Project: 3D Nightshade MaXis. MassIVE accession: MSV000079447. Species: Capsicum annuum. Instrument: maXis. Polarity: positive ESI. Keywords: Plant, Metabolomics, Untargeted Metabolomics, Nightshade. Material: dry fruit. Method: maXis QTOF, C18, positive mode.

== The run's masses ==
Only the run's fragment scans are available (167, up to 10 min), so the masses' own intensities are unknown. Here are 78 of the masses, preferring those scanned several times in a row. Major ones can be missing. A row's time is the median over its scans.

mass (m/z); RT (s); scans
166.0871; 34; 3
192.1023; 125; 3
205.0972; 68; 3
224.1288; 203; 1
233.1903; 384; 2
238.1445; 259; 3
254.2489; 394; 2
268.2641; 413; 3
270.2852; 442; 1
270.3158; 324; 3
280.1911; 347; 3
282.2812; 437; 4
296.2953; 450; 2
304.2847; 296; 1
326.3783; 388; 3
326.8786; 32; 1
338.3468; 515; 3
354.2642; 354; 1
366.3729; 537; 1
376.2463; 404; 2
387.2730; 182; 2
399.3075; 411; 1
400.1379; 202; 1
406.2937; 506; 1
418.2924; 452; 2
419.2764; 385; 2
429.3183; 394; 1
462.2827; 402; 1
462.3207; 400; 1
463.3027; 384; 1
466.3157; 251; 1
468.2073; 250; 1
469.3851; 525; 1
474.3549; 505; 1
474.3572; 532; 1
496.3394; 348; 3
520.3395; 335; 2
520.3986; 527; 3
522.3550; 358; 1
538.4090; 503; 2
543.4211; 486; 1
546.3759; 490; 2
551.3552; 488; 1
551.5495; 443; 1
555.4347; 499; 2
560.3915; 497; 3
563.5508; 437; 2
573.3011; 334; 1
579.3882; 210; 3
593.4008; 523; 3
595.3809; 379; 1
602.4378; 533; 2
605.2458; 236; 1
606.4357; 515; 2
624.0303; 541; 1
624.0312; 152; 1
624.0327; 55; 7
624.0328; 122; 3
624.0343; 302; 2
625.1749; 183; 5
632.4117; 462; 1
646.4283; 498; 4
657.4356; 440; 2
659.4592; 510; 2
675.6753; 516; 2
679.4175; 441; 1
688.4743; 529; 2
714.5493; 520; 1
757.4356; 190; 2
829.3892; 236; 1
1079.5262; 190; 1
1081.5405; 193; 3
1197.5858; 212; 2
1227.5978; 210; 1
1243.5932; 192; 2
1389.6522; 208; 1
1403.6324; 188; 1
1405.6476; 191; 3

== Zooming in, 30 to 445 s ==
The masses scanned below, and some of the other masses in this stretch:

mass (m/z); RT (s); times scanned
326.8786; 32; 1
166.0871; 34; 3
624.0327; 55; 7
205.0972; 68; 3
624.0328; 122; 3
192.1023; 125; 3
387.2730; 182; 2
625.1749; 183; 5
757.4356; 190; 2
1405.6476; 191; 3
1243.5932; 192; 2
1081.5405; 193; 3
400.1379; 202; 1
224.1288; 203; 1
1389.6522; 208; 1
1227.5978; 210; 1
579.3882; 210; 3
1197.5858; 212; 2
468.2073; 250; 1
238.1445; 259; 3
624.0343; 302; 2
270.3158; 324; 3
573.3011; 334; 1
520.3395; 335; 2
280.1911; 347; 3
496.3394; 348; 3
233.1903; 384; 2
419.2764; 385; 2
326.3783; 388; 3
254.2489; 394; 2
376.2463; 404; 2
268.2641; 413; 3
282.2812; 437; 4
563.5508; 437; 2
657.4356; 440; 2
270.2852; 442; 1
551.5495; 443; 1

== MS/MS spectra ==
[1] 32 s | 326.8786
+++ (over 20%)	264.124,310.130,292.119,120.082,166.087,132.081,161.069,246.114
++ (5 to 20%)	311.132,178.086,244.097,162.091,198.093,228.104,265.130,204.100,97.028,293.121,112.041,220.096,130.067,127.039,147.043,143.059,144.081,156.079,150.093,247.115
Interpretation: No formula scored well. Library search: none.

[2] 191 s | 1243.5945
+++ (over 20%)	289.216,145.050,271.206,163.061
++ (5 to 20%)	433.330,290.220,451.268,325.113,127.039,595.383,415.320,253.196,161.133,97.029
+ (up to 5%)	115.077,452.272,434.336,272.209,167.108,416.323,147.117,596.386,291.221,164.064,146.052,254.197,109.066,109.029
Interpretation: Tentatively CC1CCC2(OC1)OC1CC3C4CCC5CC(OC6OC(CO)C(O)C(OC7OC(CO)C(OC8OC(CO)C(O)C(OC9OC(CO)C(O)C(O)C9O)C8OC8OC(CO)C(O)C(O)C8O)C(O)C7O)C6O)C(O)CC5(C)C4CCC3(C)C1C2C or a related isomer (C57H94O29, [M+H]+). Estimated probability 0.52. Likely class: Steroids and steroid derivatives.
Fragment ions: m/z 97.029 C5H5O2+ | m/z 127.039 C6H7O3+ | m/z 145.050 C6H9O4+ | m/z 161.133 C12H17+ | m/z 163.061 C6H11O5+ | m/z 253.196 C19H25+ | m/z 271.206 C19H27O+ | m/z 289.216 C19H29O2+ | m/z 325.113 C12H21O10+ | m/z 415.320 C27H43O3+ | m/z 433.330 C27H45O4+ | m/z 451.268 C25H39O7+

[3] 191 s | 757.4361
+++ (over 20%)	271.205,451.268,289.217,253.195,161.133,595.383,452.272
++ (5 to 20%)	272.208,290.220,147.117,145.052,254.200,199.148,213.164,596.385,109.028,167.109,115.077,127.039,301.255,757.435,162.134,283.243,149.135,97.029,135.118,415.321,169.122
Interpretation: Tentatively CC1CCC2(OC1)OC1CC3C4CC(OC5OC(CO)C(OC6OC(CO)C(O)C(O)C6O)C(O)C5O)C5CC(O)CCC5(C)C4CCC3(C)C1C2C or a related isomer (C39H64O14, [M+H]+). Estimated probability 0.51.
Fragment ions: m/z 97.029 C5H5O2+ | m/z 109.028 C6H5O2+ | m/z 127.039 C6H7O3+ | m/z 147.117 C11H15+ | m/z 161.133 C12H17+ | m/z 169.122 C10H17O2+ | m/z 199.148 C15H19+ | m/z 213.164 C16H21+ | m/z 253.195 C19H25+ | m/z 271.205 C19H27O+ | m/z 283.243 C21H31+ | m/z 289.217 C19H29O2+ | m/z 415.321 C27H43O3+ | m/z 451.268 C25H39O7+ | m/z 595.383 C33H55O9+ (C6H10O5 lost) | m/z 757.435 C39H65O14+ (precursor)

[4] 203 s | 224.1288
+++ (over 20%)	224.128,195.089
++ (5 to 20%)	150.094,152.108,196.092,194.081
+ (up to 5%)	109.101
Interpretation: Ion formula probably C12H18NO3+. Estimated probability 0.51.
Fragment ions: m/z 109.101 C8H13+ (C4H5NO3 lost) | m/z 152.108 C9H14NO+ (C3H4O2 lost) | m/z 194.081 C10H12NO3+ (C2H6 lost) | m/z 224.128 C12H18NO3+ (precursor)

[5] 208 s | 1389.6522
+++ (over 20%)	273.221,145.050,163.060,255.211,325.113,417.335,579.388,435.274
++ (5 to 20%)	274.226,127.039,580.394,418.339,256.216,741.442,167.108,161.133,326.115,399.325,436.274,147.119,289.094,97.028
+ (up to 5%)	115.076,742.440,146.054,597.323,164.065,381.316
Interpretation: Low-mass fragments fit 167.108 C10H15O2+, 161.133 C12H17+. No formula scored well. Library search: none.

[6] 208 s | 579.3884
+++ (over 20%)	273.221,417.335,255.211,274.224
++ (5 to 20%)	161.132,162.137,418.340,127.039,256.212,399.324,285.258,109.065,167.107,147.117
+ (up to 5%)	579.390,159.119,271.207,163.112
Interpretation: Likely Timosaponin a1, CC1CCC2(OC1)OC1CC3C4CCC5CC(OC6OC(CO)C(O)C(O)C6O)CCC5(C)C4CCC3(C)C1C2C or a close isomer (C33H54O8, [M+H]+). Estimated probability 0.72.
Possible structures (probability): Timosaponin a1, CC1CCC2(OC1)OC1CC3C4CCC5CC(OC6OC(CO)C(O)C(O)C6O)CCC5(C)C4CCC3(C)C1C2C as [M+H]+, p=20% | Asparagoside B, CC(CCC1(O)OC2CC3C4CCC5CC(O)CCC5(C)C4CCC3(C)C2C1C)COC1OC(CO)C(O)C(O)C1O as [M+H-H2O]+, p=7% | other, p=73%
Fragment ions: m/z 109.065 C7H9O+ | m/z 127.039 C6H7O3+ | m/z 147.117 C11H15+ | m/z 161.132 C12H17+ | m/z 167.107 C10H15O2+ | m/z 255.211 C19H27+ | m/z 271.207 C19H27O+ | m/z 273.221 C19H29O+ | m/z 285.258 C21H33+ | m/z 399.324 C27H43O2+ (C6H12O6 lost) | m/z 417.335 C27H45O3+ (C6H10O5 lost) | m/z 579.390 C33H55O8+ (precursor)

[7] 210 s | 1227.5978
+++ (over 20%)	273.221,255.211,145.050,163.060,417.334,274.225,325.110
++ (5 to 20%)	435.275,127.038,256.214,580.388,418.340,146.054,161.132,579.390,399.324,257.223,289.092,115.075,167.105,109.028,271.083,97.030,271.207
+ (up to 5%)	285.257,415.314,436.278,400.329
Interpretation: Tentatively CC(CCC1(O)OC2CC3C4CCC5CC(OC6OC(CO)C(OC7OC(CO)C(O)C(OC8OC(CO)C(O)C(O)C8O)C7OC7OC(CO)C(O)C(O)C7O)C(O)C6O)CCC5(C)C4CCC3(C)C2C1C)COC1OC(CO)C(O)C(O)C1O or a related isomer (C57H96O29, [M+H-H2O]+). Estimated probability 0.52.
Fragment ions: m/z 109.028 C6H5O2+ | m/z 115.075 C6H11O2+ | m/z 127.038 C6H7O3+ | m/z 145.050 C6H9O4+ | m/z 161.132 C12H17+ | m/z 163.060 C6H11O5+ | m/z 167.105 C10H15O2+ | m/z 255.211 C19H27+ | m/z 271.083 C12H15O7+ | m/z 271.207 C19H27O+ | m/z 273.221 C19H29O+ | m/z 285.257 C21H33+ | m/z 289.092 C12H17O8+ | m/z 325.110 C12H21O10+ | m/z 399.324 C27H43O2+ | m/z 417.334 C27H45O3+ | m/z 435.275 C25H39O6+

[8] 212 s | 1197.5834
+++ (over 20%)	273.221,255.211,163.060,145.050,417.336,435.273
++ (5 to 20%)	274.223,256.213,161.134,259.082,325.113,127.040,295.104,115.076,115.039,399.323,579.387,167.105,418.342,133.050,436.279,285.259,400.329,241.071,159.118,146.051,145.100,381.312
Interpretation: Tentatively CC1CCC2(OC1)OC1CC3C4CCC5CC(OC6OC(CO)C(OC7OC(CO)C(O)C(OC8OC(CO)C(O)C(OC9OCC(O)C(O)C9O)C8O)C7OC7OC(CO)C(O)C(O)C7O)C(O)C6O)CCC5(C)C4CCC3(C)C1C2C or a related isomer (C56H92O27, [M+H]+). Estimated probability 0.52. Likely class: Steroids and steroid derivatives.
Fragment ions: m/z 115.039 C5H7O3+ | m/z 115.076 C6H11O2+ | m/z 127.040 C6H7O3+ | m/z 133.050 C5H9O4+ | m/z 145.050 C6H9O4+ | m/z 145.100 C11H13+ | m/z 159.118 C12H15+ | m/z 161.134 C12H17+ | m/z 163.060 C6H11O5+ | m/z 167.105 C10H15O2+ | m/z 241.071 C11H13O6+ | m/z 255.211 C19H27+ | m/z 259.082 C11H15O7+ | m/z 273.221 C19H29O+ | m/z 285.259 C21H33+ | m/z 295.104 C11H19O9+ | m/z 325.113 C12H21O10+ | m/z 381.312 C27H41O+ | m/z 399.323 C27H43O2+ | m/z 417.336 C27H45O3+ | m/z 435.273 C25H39O6+

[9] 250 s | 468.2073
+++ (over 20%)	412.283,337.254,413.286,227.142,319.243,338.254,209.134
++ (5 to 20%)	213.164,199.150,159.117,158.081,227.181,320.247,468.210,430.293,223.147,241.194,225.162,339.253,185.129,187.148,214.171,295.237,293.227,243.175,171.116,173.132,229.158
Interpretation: Low-mass fragments fit 159.117 C12H15+. No formula scored well. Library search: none.

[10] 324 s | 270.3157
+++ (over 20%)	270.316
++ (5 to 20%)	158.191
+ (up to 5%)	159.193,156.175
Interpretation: Likely Dimethyldioctylammonium, CCCCCCCC[N+](C)(C)CCCCCCCC (C18H40N, [M]+). Estimated probability 0.83. Likely class: Organonitrogen compounds.
Possible structures for C18H40N [M]+ (probability): Dimethyldioctylammonium, CCCCCCCC[N+](C)(C)CCCCCCCC, p=83% | other, p=17%
Fragment ions: m/z 156.175 C10H22N+ (C8H18 lost) | m/z 158.191 C10H24N+ (C8H16 lost) | m/z 270.316 C18H40N+ (precursor)

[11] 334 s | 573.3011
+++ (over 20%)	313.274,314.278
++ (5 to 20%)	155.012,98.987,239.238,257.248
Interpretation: Probably LPI 16:0, C25H49O12P, as [M+H]+. Estimated probability 0.89.
Fragment ions: m/z 239.238 C16H31O+ | m/z 257.248 C16H33O2+ | m/z 313.274 C19H37O3+

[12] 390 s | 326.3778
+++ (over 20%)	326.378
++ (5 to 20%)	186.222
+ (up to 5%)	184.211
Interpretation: Tentatively Didecyl-dimethylammonium, CCCCCCCCCC[N+](C)(C)CCCCCCCCCC or a related isomer (C22H48N, [M]+). Estimated probability 0.63. Likely class: Organonitrogen compounds. A better scan would help confirm this.
Fragment ions: m/z 186.222 C12H28N+ (C10H20 lost) | m/z 326.378 C22H48N+ (precursor)

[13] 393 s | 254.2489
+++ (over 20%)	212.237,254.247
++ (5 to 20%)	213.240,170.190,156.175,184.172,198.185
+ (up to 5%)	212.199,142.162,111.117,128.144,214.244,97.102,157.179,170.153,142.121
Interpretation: C16H32NO+; most likely C16H31NO as [M+H]+. No structure assigned. Estimated probability 0.73.
Fragment ions: m/z 156.175 C10H22N+ (C6H10O lost) | m/z 170.190 C11H24N+ (C5H8O lost) | m/z 198.185 C12H24NO+ (C4H8 lost) | m/z 212.199 C13H26NO+ (C3H6 lost) | m/z 212.237 C14H30N+ (C2H2O lost) | m/z 254.247 C16H32NO+ (precursor)

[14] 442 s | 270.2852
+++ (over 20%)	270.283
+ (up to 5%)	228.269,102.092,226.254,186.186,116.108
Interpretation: No formula scored well. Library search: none.

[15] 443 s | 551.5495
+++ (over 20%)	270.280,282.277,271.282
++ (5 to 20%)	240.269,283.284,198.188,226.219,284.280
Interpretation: Ion formula probably C35H71N2O2+. Estimated probability 0.73.
Possible structures for C35H70N2O2 [M+H]+ (probability): CCCCCCCCCCCCCCCN(CN(CCCCCCCCCCCCCCC)C(C)=O)C(C)=O (in silico), p=10% | other, p=90%
Fragment ions: m/z 240.269 C16H34N+ | m/z 270.280 C17H36NO+ | m/z 282.277 C18H36NO+

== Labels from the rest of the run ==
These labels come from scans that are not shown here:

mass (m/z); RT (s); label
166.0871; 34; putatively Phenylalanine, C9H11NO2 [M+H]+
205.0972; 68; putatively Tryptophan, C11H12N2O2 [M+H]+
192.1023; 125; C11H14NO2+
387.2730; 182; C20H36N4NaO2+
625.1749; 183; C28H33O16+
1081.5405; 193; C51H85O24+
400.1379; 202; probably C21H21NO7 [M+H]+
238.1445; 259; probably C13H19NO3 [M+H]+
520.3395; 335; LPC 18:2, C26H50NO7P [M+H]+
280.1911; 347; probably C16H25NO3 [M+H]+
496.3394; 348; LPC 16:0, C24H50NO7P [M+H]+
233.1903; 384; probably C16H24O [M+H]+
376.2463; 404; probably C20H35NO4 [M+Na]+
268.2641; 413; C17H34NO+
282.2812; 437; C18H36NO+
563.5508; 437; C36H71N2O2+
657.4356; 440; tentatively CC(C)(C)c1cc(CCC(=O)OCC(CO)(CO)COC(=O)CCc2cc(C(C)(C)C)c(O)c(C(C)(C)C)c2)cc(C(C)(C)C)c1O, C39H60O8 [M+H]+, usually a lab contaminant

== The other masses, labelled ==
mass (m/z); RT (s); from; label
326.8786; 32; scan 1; unknown
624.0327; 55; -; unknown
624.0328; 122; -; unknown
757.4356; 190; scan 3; tentatively CC1CCC2(OC1)OC1CC3C4CC(OC5OC(CO)C(OC6OC(CO)C(O)C(O)C6O)C(O)C5O)C5CC(O)CCC5(C)C4CCC3(C)C1C2C or an isomer, C39H64O14 [M+H]+
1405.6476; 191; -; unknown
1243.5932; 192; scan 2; tentatively CC1CCC2(OC1)OC1CC3C4CCC5CC(OC6OC(CO)C(O)C(OC7OC(CO)C(OC8OC(CO)C(O)C(OC9OC(CO)C(O)C(O)C9O)C8OC8OC(CO)C(O)C(O)C8O)C(O)C7O)C6O)C(O)CC5(C)C4CCC3(C)C1C2C or an isomer, C57H94O29 [M+H]+
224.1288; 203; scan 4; tentatively C12H18NO3+
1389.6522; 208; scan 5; unknown
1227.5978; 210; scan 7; tentatively CC(CCC1(O)OC2CC3C4CCC5CC(OC6OC(CO)C(OC7OC(CO)C(O)C(OC8OC(CO)C(O)C(O)C8O)C7OC7OC(CO)C(O)C(O)C7O)C(O)C6O)CCC5(C)C4CCC3(C)C2C1C)COC1OC(CO)C(O)C(O)C1O or an isomer, C57H96O29 [M+H-H2O]+
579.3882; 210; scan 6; likely Timosaponin a1 or an isomer, C33H54O8 [M+H]+
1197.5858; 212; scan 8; tentatively CC1CCC2(OC1)OC1CC3C4CCC5CC(OC6OC(CO)C(OC7OC(CO)C(O)C(OC8OC(CO)C(O)C(OC9OCC(O)C(O)C9O)C8O)C7OC7OC(CO)C(O)C(O)C7O)C(O)C6O)CCC5(C)C4CCC3(C)C1C2C or an isomer, C56H92O27 [M+H]+
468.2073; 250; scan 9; unknown
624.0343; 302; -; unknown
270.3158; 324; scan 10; likely Dimethyldioctylammonium, C18H40N [M]+, usually a lab contaminant
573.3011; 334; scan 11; likely LPI 16:0, C25H49O12P [M+H]+
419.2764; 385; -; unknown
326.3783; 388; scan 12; tentatively Didecyl-dimethylammonium or an isomer, C22H48N [M]+, usually a lab contaminant
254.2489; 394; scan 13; probably C16H31NO [M+H]+
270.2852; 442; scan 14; unknown
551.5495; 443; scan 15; tentatively C35H71N2O2+